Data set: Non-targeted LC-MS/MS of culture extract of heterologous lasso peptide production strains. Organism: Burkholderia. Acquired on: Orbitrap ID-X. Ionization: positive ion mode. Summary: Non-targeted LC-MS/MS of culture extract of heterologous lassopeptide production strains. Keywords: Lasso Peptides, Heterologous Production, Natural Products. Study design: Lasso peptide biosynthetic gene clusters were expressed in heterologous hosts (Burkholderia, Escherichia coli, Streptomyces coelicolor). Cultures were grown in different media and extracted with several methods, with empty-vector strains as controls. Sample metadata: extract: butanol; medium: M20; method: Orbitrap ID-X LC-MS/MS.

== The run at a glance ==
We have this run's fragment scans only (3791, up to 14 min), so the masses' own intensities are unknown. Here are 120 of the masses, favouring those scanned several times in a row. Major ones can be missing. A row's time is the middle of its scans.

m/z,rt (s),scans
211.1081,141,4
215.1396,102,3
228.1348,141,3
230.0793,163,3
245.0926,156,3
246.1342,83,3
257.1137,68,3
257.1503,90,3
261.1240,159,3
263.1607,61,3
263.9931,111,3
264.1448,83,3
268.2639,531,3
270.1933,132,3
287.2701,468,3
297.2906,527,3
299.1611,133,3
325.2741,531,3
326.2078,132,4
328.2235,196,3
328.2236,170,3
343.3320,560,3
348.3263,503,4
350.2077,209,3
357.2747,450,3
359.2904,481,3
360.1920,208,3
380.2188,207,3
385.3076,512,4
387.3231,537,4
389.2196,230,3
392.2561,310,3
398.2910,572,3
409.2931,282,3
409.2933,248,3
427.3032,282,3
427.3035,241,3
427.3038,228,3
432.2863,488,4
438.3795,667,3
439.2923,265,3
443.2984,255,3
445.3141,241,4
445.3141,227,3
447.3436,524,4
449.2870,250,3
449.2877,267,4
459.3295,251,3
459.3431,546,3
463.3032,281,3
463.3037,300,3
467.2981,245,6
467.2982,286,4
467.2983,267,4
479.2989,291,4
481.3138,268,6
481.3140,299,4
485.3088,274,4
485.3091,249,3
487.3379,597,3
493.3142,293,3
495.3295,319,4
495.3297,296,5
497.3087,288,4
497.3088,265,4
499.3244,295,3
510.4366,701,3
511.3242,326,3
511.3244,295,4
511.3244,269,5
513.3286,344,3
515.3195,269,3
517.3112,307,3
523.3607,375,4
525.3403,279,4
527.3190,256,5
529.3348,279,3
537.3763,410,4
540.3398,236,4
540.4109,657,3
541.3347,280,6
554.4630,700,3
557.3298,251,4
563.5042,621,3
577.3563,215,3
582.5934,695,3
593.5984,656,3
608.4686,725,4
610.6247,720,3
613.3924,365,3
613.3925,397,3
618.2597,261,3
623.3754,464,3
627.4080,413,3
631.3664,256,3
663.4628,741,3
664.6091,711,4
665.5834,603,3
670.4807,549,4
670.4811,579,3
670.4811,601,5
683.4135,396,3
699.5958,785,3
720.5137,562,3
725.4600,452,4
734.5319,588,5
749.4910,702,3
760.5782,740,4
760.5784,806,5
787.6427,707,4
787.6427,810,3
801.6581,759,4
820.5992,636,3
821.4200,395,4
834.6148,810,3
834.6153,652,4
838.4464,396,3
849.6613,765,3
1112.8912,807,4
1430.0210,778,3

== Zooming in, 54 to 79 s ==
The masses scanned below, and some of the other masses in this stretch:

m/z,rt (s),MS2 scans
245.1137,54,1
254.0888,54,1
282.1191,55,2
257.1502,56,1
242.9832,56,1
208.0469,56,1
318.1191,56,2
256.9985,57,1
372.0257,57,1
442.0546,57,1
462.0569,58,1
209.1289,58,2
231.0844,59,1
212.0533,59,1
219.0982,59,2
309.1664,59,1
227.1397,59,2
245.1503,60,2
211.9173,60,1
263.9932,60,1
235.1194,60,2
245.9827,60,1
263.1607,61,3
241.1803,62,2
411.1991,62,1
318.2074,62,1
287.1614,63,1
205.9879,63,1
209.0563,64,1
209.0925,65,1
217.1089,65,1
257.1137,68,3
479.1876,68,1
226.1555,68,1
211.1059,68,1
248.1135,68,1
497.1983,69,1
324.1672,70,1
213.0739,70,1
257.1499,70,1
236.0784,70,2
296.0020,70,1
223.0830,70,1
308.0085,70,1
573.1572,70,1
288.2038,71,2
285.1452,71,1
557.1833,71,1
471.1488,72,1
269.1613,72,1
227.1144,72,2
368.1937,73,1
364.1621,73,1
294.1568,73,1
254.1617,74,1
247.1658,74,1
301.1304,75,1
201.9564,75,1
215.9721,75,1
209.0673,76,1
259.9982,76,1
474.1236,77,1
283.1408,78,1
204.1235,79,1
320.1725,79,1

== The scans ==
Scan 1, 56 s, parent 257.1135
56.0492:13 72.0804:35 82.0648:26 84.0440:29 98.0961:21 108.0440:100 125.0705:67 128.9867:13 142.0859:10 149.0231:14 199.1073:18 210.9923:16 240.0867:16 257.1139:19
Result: Composition C11H17N2O5+; not identified further. Estimated probability 1.00.
Chance of each structure for C11H16N2O5 [M+H]+: 1-(beta-Ribofuranosyl)-1,4-dihydronicotinamide, NC(=O)C1=CN(C2OC(CO)C(O)C2O)C=CC1, p=52%; not listed, p=48%
Peak formulas, by exact mass: m/z 56.0492 C3H6N+; m/z 72.0804 C4H10N+; m/z 82.0648 C5H8N+; m/z 84.0440 C4H6NO+; m/z 98.0961 C6H12N+; m/z 108.0440 C6H6NO+; m/z 125.0705 C6H9N2O+; m/z 142.0859 C7H12NO2+; m/z 149.0231 C8H5O3+; m/z 199.1073 C9H15N2O3+; m/z 240.0867 C11H14NO5+; m/z 257.1139 C11H17N2O5+ precursor

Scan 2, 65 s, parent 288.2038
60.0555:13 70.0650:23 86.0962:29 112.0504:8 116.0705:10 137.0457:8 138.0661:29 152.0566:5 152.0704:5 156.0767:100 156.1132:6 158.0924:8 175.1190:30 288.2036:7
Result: C12H26N5O3+; most likely C12H25N5O3 as [M+H]+. No structure assigned. Estimated probability 0.97.
Peak formulas, by exact mass: m/z 70.0650 C4H8N+; m/z 86.0962 C5H12N+; m/z 112.0504 C4H6N3O+; m/z 116.0705 C5H10NO2+; m/z 137.0457 C5H5N4O+; m/z 138.0661 C6H8N3O+; m/z 152.0566 C5H6N5O+; m/z 152.0704 C8H10NO2+; m/z 156.0767 C6H10N3O2+; m/z 156.1132 C7H14N3O+; m/z 158.0924 C6H12N3O2+; m/z 175.1190 C6H15N4O2+; m/z 288.2036 C12H26N5O3+ precursor

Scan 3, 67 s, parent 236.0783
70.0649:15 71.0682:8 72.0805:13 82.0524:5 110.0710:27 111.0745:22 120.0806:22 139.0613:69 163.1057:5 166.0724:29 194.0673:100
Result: C9H10N5O3+; most likely C9H9N5O3 as [M+H]+. No structure assigned. Estimated probability 0.91.
Chance of each structure for C9H9N5O3 [M+H]+: CC(=O)Nc1nc2[nH]c(=O)c(C)nc2c(=O)[nH]1 (in silico), p=5%; N-(7-methyl-4,6-dioxo-3,5-dihydropteridin-2-yl)acetamide, CC(=O)Nc1nc2nc(C)c(=O)[nH]c2c(=O)[nH]1, p=4%; CC(=O)C=C1Nc2[nH]c(N)nc(=O)c2NC1=O (in silico), p=3%; not listed, p=88%
Peak formulas, by exact mass: m/z 110.0710 C5H8N3+; m/z 139.0613 C5H7N4O+; m/z 166.0724 C6H8N5O+; m/z 194.0673 C7H8N5O2+

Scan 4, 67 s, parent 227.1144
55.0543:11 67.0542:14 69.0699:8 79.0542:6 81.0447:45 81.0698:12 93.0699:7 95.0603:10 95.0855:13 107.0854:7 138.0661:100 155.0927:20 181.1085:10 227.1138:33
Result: C9H15N4O3+; most likely C9H14N4O3 as [M+H]+. No structure assigned. Estimated probability 0.86.
Peak formulas, by exact mass: m/z 55.0543 C4H7+; m/z 67.0542 C5H7+; m/z 69.0699 C5H9+; m/z 79.0542 C6H7+; m/z 81.0447 C4H5N2+; m/z 81.0698 C6H9+; m/z 93.0699 C7H9+; m/z 95.0603 C5H7N2+; m/z 95.0855 C7H11+; m/z 138.0661 C6H8N3O+; m/z 155.0927 C6H11N4O+; m/z 181.1085 C8H13N4O+; m/z 227.1138 C9H15N4O3+ precursor

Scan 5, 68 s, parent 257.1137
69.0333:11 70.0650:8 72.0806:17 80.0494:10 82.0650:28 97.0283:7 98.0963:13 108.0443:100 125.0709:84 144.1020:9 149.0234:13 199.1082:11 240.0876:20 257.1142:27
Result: [M+H]+ of C11H16N2O5; best candidate, uncertain: 1-(beta-Ribofuranosyl)-1,4-dihydronicotinamide, NC(=O)C1=CN(C2OC(CO)C(O)C2O)C=CC1. Estimated probability 0.50.
Chance of each structure for C11H16N2O5 [M+H]+: 1-(beta-Ribofuranosyl)-1,4-dihydronicotinamide, NC(=O)C1=CN(C2OC(CO)C(O)C2O)C=CC1, p=50%; not listed, p=50%
Peak formulas, by exact mass: m/z 69.0333 C4H5O+; m/z 70.0650 C4H8N+; m/z 72.0806 C4H10N+; m/z 80.0494 C5H6N+; m/z 82.0650 C5H8N+; m/z 97.0283 C5H5O2+; m/z 98.0963 C6H12N+; m/z 108.0443 C6H6NO+; m/z 125.0709 C6H9N2O+; m/z 144.1020 C7H14NO2+; m/z 149.0234 C8H5O3+; m/z 199.1082 C9H15N2O3+; m/z 240.0876 C11H14NO5+; m/z 257.1142 C11H17N2O5+ precursor

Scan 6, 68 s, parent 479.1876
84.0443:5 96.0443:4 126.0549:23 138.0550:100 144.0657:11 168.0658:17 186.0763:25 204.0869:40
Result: [M+H-H2O]+ of C19H32N2O13; probably (NAG)(NAM)-None, CC(=O)NC1C(OC2C(CO)OC(O)C(NC(C)=O)C2OC(C)C(=O)O)OC(CO)C(O)C1O or a near isomer. Estimated probability 0.82.
Chance of each structure: (NAG)(NAM)-None, CC(=O)NC1C(OC2C(CO)OC(O)C(NC(C)=O)C2OC(C)C(=O)O)OC(CO)C(O)C1O as [M+H-H2O]+, p=48%; (NAG)(anNAM)-None, CC(=O)NC1C(OC2C3COC(O3)C(NC(C)=O)C2OC(C)C(=O)O)OC(CO)C(O)C1O as [M+H]+, p=7%; beta-MurNAc-(1->4)-GlcpNAc, CC(=O)NC1C(O)OC(CO)C(OC2OC(CO)C(O)C(OC(C)C(=O)O)C2NC(C)=O)C1O as [M+H-H2O]+, p=7%; CC(=O)NC1C(OC(=O)C(C)OC2C(O)C(CO)OC(O)C2NC(C)=O)OC(CO)C(O)C1O as [M+H-H2O]+, p=3%; not listed, p=35%
Peak formulas, by exact mass: m/z 84.0443 C4H6NO+; m/z 96.0443 C5H6NO+; m/z 126.0549 C6H8NO2+; m/z 138.0550 C7H8NO2+; m/z 144.0657 C6H10NO3+; m/z 168.0658 C8H10NO3+; m/z 186.0763 C8H12NO4+; m/z 204.0869 C8H14NO5+

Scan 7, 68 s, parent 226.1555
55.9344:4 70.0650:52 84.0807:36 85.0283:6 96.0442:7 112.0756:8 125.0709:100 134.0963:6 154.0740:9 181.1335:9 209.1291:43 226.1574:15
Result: C11H20N3O2+; most likely C11H19N3O2 as [M+H]+. No structure assigned. Estimated probability 0.81.
Peak formulas, by exact mass: m/z 70.0650 C4H8N+; m/z 84.0807 C5H10N+; m/z 85.0283 C4H5O2+; m/z 96.0442 C5H6NO+; m/z 112.0756 C6H10NO+; m/z 125.0709 C6H9N2O+; m/z 134.0963 C9H12N+; m/z 181.1335 C10H17N2O+; m/z 209.1291 C11H17N2O2+; m/z 226.1574 C11H20N3O2+ precursor

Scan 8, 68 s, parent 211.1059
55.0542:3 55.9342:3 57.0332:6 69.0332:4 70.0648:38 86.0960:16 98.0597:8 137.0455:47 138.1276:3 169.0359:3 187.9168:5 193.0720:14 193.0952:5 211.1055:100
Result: Best ion formula, uncertain: C8H16N2NaO3+. This spectrum alone may not be enough to confirm it. Estimated probability 0.57.
Peak formulas, by exact mass: m/z 55.0542 C4H7+; m/z 57.0332 C3H5O+; m/z 69.0332 C4H5O+; m/z 70.0648 C4H8N+; m/z 86.0960 C5H12N+; m/z 98.0597 C5H8NO+; m/z 193.0952 C8H14N2NaO2+; m/z 211.1055 C8H16N2NaO3+ precursor

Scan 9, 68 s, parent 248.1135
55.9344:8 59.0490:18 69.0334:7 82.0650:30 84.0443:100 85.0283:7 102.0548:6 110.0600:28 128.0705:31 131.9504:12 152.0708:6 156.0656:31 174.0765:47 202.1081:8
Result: C10H18NO6+; most likely C10H17NO6 as [M+H]+. No structure assigned. Estimated probability 1.00.
Chance of each structure for C10H17NO6 [M+H]+: COC(=O)CC(C)NC(CCC(=O)O)C(=O)O (in silico), p=11%; not listed, p=89%
Peak formulas, by exact mass: m/z 59.0490 C3H7O+; m/z 69.0334 C4H5O+; m/z 82.0650 C5H8N+; m/z 84.0443 C4H6NO+; m/z 85.0283 C4H5O2+; m/z 102.0548 C4H8NO2+; m/z 110.0600 C6H8NO+; m/z 128.0705 C6H10NO2+; m/z 152.0708 C8H10NO2+; m/z 156.0656 C7H10NO3+; m/z 174.0765 C7H12NO4+; m/z 202.1081 C9H16NO4+

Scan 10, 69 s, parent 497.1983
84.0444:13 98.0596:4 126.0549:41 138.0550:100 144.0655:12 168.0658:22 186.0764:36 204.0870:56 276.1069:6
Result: Comes out with scan 6, and together they fit one molecule, C19H32N2O13, as [M+H-H2O]+ there and [M+H]+ here. Neutral formula C19H32N2O13 ([M+H]+); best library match (NAG)(NAM)-None, SMILES CC(=O)NC1C(OC2C(CO)OC(O)C(NC(C)=O)C2OC(C)C(=O)O)OC(CO)C(O)C1O. Regioisomers cannot be ruled out by MS2.
Peak formulas, by exact mass: m/z 84.0444 C4H6NO+; m/z 98.0596 C5H8NO+; m/z 126.0549 C6H8NO2+; m/z 138.0550 C7H8NO2+; m/z 144.0655 C6H10NO3+; m/z 168.0658 C8H10NO3+; m/z 186.0764 C8H12NO4+; m/z 204.0870 C8H14NO5+ HexNAc oxonium; m/z 276.1069 C11H18NO7+ from *C1C(CO)OC(O)C(NC(C)=O)C1OC(C)C(=O)O

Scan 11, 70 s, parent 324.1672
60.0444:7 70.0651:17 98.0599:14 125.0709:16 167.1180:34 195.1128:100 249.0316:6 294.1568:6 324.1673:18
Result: C14H22N5O4+; most likely C14H21N5O4 as [M+H]+. No structure assigned. Estimated probability 0.76.
Peak formulas, by exact mass: m/z 60.0444 C2H6NO+; m/z 70.0651 C4H8N+; m/z 98.0599 C5H8NO+; m/z 125.0709 C6H9N2O+; m/z 167.1180 C9H15N2O+; m/z 195.1128 C10H15N2O2+; m/z 294.1568 C13H20N5O3+; m/z 324.1673 C14H22N5O4+ precursor

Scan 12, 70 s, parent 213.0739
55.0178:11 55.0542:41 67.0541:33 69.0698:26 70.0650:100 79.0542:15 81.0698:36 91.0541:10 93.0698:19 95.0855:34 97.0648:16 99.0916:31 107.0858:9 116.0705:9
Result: Fragments with one fitting formula: 97.0648 C6H9O+, 95.0855 C7H11+, 93.0698 C7H9+, 91.0541 C7H7+, 81.0698 C6H9+, 79.0542 C6H7+, 70.0650 C4H8N+, 69.0698 C5H9+, 67.0541 C5H7+, 55.0542 C4H7+, 55.0178 C3H3O+.

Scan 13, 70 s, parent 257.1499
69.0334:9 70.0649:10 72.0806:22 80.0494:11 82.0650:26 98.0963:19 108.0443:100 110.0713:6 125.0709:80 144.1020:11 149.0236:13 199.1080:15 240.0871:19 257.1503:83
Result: Best ion formula, uncertain: C12H21N2O4+. Estimated probability 0.89.
Peak formulas, by exact mass: m/z 69.0334 C4H5O+; m/z 70.0649 C4H8N+; m/z 72.0806 C4H10N+; m/z 80.0494 C5H6N+; m/z 82.0650 C5H8N+; m/z 98.0963 C6H12N+; m/z 108.0443 C6H6NO+; m/z 125.0709 C6H9N2O+; m/z 144.1020 C7H14NO2+; m/z 199.1080 C9H15N2O3+; m/z 257.1503 C12H21N2O4+ precursor

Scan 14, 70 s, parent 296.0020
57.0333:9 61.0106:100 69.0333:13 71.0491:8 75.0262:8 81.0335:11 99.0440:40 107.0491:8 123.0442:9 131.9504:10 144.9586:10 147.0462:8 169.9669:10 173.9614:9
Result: Fragments with one fitting formula: 81.0335 C5H5O+, 71.0491 C4H7O+, 69.0333 C4H5O+, 57.0333 C3H5O+.

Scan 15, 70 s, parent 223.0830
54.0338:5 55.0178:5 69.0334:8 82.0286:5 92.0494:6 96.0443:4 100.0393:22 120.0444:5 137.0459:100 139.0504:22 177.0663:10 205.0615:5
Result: C9H11N4O3+; most likely C9H10N4O3 as [M+H]+. No structure assigned. Estimated probability 0.98.
Chance of each structure for C9H10N4O3 [M+H]+: 9-[(2R,4S)-4-hydroxyoxolan-2-yl]-1H-purin-6-one, O=c1[nH]cnc2c1ncn2C1CC(O)CO1, p=7%; 9-[(2R,4S)-4-(hydroxymethyl)oxetan-2-yl]-1H-purin-6-one, O=c1[nH]cnc2c1ncn2C1CC(CO)O1, p=7%; not listed, p=86%
Peak formulas, by exact mass: m/z 54.0338 C3H4N+; m/z 55.0178 C3H3O+; m/z 69.0334 C4H5O+; m/z 82.0286 C4H4NO+; m/z 92.0494 C6H6N+; m/z 96.0443 C5H6NO+; m/z 100.0393 C4H6NO2+; m/z 120.0444 C7H6NO+; m/z 137.0459 C5H5N4O+

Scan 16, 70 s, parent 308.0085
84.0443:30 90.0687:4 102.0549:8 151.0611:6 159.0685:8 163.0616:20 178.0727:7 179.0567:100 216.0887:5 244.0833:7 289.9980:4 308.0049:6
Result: Fragments with one fitting formula: 102.0549 C4H8NO2+, 84.0443 C4H6NO+.

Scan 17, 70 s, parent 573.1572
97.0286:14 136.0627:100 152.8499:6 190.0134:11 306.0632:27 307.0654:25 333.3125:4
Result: Fragments with one fitting formula: 97.0286 C5H5O2+. Candidate ion formulas, none certain: C23H29N2O15+, score 0.31.

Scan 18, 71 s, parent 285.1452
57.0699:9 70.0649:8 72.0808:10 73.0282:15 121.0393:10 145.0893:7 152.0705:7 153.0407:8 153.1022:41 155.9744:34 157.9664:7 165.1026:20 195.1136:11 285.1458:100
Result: Losses from the precursor: C5H8O4 to 153.1022. Fragments with one fitting formula: 165.1026 C9H13N2O+, 153.1022 C8H13N2O+, 152.0705 C8H10NO2+, 73.0282 C3H5O2+, 72.0808 C4H10N+, 70.0649 C4H8N+, 57.0699 C4H9+.

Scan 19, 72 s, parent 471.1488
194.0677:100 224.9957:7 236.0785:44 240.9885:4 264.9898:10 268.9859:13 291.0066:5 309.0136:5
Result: Comes out with scan 3, and together they fit one molecule, C9H9N5O3, as [M+H]+ there and [2M+H]+ here. Without that clue: Candidate ion formulas, none certain: C24H22F3N4OS+, score 0.21.

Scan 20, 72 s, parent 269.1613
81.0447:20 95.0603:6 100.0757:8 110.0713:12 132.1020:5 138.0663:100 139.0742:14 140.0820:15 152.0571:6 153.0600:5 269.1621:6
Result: Best ion formula, uncertain: C12H21N4O3+. Estimated probability 0.69.
Peak formulas, by exact mass: m/z 81.0447 C4H5N2+; m/z 95.0603 C5H7N2+; m/z 100.0757 C5H10NO+; m/z 110.0713 C5H8N3+; m/z 132.1020 C6H14NO2+; m/z 138.0663 C6H8N3O+; m/z 139.0742 C6H9N3O+•; m/z 140.0820 C6H10N3O+; m/z 269.1621 C12H21N4O3+ precursor

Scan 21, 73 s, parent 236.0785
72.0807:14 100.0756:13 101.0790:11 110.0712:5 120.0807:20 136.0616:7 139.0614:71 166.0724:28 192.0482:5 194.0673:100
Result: Composition C9H10N5O3+; not identified further. Estimated probability 0.98.
Peak formulas, by exact mass: m/z 110.0712 C5H8N3+; m/z 136.0616 C5H6N5+; m/z 139.0614 C5H7N4O+; m/z 166.0724 C6H8N5O+; m/z 194.0673 C7H8N5O2+

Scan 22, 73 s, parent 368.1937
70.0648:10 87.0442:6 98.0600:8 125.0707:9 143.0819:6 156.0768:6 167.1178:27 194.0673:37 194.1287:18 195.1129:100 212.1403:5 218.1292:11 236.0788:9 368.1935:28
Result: Best ion formula, uncertain: C16H26N5O5+. Estimated probability 0.58.
Peak formulas, by exact mass: m/z 70.0648 C4H8N+; m/z 87.0442 C4H7O2+; m/z 98.0600 C5H8NO+; m/z 125.0707 C6H9N2O+; m/z 143.0819 C6H11N2O2+; m/z 156.0768 C6H10N3O2+; m/z 167.1178 C9H15N2O+; m/z 194.0673 C7H8N5O2+; m/z 194.1287 C10H16N3O+; m/z 195.1129 C10H15N2O2+; m/z 218.1292 C12H16N3O+; m/z 368.1935 C16H26N5O5+ precursor

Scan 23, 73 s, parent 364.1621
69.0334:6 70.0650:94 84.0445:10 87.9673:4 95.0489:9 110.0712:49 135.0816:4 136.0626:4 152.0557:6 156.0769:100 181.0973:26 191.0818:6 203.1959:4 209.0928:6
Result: C16H22N5O5+; most likely C16H21N5O5 as [M+H]+. No structure assigned. Estimated probability 0.90.
Chance of each structure: O=C1CCC(C(=O)N2CCCC2C(=O)NC(Cc2cnc[nH]2)C(=O)O)N1 as [M+H]+ (in silico), p=17%; NC(CCC(=O)O)C(=O)N1CCCC1C(=O)NC(Cc1cnc[nH]1)C(=O)O as [M+H-H2O]+, p=8%; O=C1CCC(C(=O)NC(CC2C=NC=N2)C(=O)N2CCCC2C(=O)O)N1 as [M+H]+, p=3%; not listed, p=72%
Peak formulas, by exact mass: m/z 69.0334 C4H5O+; m/z 70.0650 C4H8N+; m/z 84.0445 C4H6NO+; m/z 95.0489 C6H7O+; m/z 110.0712 C5H8N3+; m/z 136.0626 C5H6N5+; m/z 152.0557 C4H10NO5+; m/z 156.0769 C6H10N3O2+; m/z 181.0973 C9H13N2O2+; m/z 191.0818 C10H11N2O2+; m/z 209.0928 C10H13N2O3+

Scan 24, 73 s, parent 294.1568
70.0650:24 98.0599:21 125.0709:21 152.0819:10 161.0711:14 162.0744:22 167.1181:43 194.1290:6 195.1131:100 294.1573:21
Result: Fragments with one fitting formula: 167.1181 C9H15N2O+, 152.0819 C7H10N3O+, 125.0709 C6H9N2O+, 98.0599 C5H8NO+, 70.0650 C4H8N+. Candidate ion formulas, none certain: C13H20N5O3+, score 0.47.

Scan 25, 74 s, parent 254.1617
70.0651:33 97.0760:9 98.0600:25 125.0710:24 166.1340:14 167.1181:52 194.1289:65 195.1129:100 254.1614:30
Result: Composition C11H20N5O2+; not identified further. Estimated probability 1.00.
Peak formulas, by exact mass: m/z 70.0651 C4H8N+; m/z 97.0760 C5H9N2+; m/z 98.0600 C5H8NO+; m/z 125.0710 C6H9N2O+; m/z 166.1340 C9H16N3+; m/z 167.1181 C9H15N2O+; m/z 194.1289 C10H16N3O+; m/z 195.1129 C10H15N2O2+; m/z 254.1614 C11H20N5O2+ precursor

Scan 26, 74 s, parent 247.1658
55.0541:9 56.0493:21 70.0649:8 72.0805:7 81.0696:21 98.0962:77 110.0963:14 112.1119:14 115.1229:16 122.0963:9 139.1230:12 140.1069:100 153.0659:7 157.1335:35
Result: C11H23N2O4+; most likely C11H22N2O4 as [M+H]+. No structure assigned. Estimated probability 0.83.
Peak formulas, by exact mass: m/z 55.0541 C4H7+; m/z 56.0493 C3H6N+; m/z 70.0649 C4H8N+; m/z 72.0805 C4H10N+; m/z 81.0696 C6H9+; m/z 98.0962 C6H12N+; m/z 110.0963 C7H12N+; m/z 112.1119 C7H14N+; m/z 115.1229 C6H15N2+; m/z 122.0963 C8H12N+; m/z 139.1230 C8H15N2+; m/z 140.1069 C8H14NO+; m/z 157.1335 C8H17N2O+

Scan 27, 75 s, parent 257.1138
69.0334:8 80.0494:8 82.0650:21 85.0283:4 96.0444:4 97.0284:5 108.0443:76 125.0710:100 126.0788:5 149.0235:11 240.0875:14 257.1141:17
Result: [M+H]+ of C11H16N2O5; best candidate, uncertain: 1-(beta-Ribofuranosyl)-1,4-dihydronicotinamide, NC(=O)C1=CN(C2OC(CO)C(O)C2O)C=CC1. Estimated probability 0.52.
Chance of each structure for C11H16N2O5 [M+H]+: 1-(beta-Ribofuranosyl)-1,4-dihydronicotinamide, NC(=O)C1=CN(C2OC(CO)C(O)C2O)C=CC1, p=52%; not listed, p=48%
Peak formulas, by exact mass: m/z 69.0334 C4H5O+; m/z 80.0494 C5H6N+; m/z 82.0650 C5H8N+; m/z 85.0283 C4H5O2+; m/z 96.0444 C5H6NO+; m/z 97.0284 C5H5O2+; m/z 108.0443 C6H6NO+; m/z 125.0710 C6H9N2O+; m/z 149.0235 C8H5O3+; m/z 240.0875 C11H14NO5+; m/z 257.1141 C11H17N2O5+ precursor

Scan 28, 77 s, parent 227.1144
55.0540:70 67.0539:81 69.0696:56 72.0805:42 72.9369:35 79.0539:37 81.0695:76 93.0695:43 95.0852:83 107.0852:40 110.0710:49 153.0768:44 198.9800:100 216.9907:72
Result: C9H15N4O3+; most likely C9H14N4O3 as [M+H]+. No structure assigned. Estimated probability 0.94.
Peak formulas, by exact mass: m/z 55.0540 C4H7+; m/z 67.0539 C5H7+; m/z 69.0696 C5H9+; m/z 72.0805 C4H10N+; m/z 79.0539 C6H7+; m/z 81.0695 C6H9+; m/z 93.0695 C7H9+; m/z 95.0852 C7H11+; m/z 110.0710 C5H8N3+; m/z 153.0768 C6H9N4O+

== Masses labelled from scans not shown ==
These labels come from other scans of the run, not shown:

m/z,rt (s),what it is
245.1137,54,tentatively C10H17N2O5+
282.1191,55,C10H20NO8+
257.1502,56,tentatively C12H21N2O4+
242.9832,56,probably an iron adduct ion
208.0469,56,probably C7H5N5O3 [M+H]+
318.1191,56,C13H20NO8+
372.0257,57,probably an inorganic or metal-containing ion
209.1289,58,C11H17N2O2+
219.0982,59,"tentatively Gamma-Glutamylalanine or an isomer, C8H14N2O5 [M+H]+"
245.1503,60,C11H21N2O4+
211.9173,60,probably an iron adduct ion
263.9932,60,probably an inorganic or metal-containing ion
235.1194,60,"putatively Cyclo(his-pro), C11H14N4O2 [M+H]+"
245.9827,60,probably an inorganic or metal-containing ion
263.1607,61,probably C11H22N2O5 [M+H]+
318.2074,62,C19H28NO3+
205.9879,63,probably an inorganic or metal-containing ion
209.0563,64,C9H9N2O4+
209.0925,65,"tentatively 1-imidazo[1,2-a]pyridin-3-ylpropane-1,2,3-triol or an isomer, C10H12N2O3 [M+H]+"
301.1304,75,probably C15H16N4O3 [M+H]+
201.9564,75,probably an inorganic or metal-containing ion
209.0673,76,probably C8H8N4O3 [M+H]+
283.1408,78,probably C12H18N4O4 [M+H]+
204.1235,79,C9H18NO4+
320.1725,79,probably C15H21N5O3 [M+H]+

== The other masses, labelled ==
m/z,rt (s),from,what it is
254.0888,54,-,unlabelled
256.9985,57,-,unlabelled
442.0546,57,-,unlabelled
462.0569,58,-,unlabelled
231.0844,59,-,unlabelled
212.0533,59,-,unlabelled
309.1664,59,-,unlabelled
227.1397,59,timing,probably [M+H-2H2O]+ of the molecule that gives 263.1607 (C11H22N2O5)
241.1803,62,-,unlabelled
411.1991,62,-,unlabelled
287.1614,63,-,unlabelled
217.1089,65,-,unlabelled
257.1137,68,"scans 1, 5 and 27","tentatively 1-(beta-Ribofuranosyl)-1,4-dihydronicotinamide, C11H16N2O5 [M+H]+"
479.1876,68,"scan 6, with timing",probably [M+H-H2O]+ of the molecule that gives 497.1983 (putatively (NAG)(NAM)-None)
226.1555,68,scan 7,probably C11H19N3O2 [M+H]+
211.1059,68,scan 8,tentatively C8H16N2NaO3+
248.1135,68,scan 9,probably C10H17NO6 [M+H]+
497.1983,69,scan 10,"putatively (NAG)(NAM)-None, C19H32N2O13 [M+H]+"
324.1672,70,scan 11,probably C14H21N5O4 [M+H]+
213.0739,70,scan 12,unlabelled
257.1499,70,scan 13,tentatively C12H21N2O4+
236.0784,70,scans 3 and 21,probably C9H9N5O3 [M+H]+
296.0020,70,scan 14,unlabelled
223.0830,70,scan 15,probably C9H10N4O3 [M+H]+
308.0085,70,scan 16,unlabelled
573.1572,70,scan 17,unlabelled
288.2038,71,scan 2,probably C12H25N5O3 [M+H]+
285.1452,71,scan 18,unlabelled
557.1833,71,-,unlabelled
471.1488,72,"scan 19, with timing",probably [2M+H]+ of the molecule that gives 236.0784 (C9H9N5O3)
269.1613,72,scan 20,tentatively C12H21N4O3+
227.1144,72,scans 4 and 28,probably C9H14N4O3 [M+H]+
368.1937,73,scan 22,tentatively C16H26N5O5+
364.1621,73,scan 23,probably C16H21N5O5 [M+H]+
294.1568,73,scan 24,unlabelled
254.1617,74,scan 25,C11H20N5O2+
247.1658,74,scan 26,probably C11H22N2O4 [M+H]+
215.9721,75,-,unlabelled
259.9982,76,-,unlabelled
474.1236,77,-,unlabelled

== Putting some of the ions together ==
- At 61 s, 2 masses probably come from one molecule, C11H22N2O5: 263.1607 [M+H]+ and 227.1397 [M+H-2H2O]+.
- At 69 s, 2 masses probably come from one molecule, putatively (NAG)(NAM)-None (C19H32N2O13): 497.1983 [M+H]+ and 479.1876 [M+H-H2O]+.
- At 70 s, 2 masses probably come from one molecule, C9H9N5O3: 236.0784 [M+H]+ and 471.1488 [2M+H]+.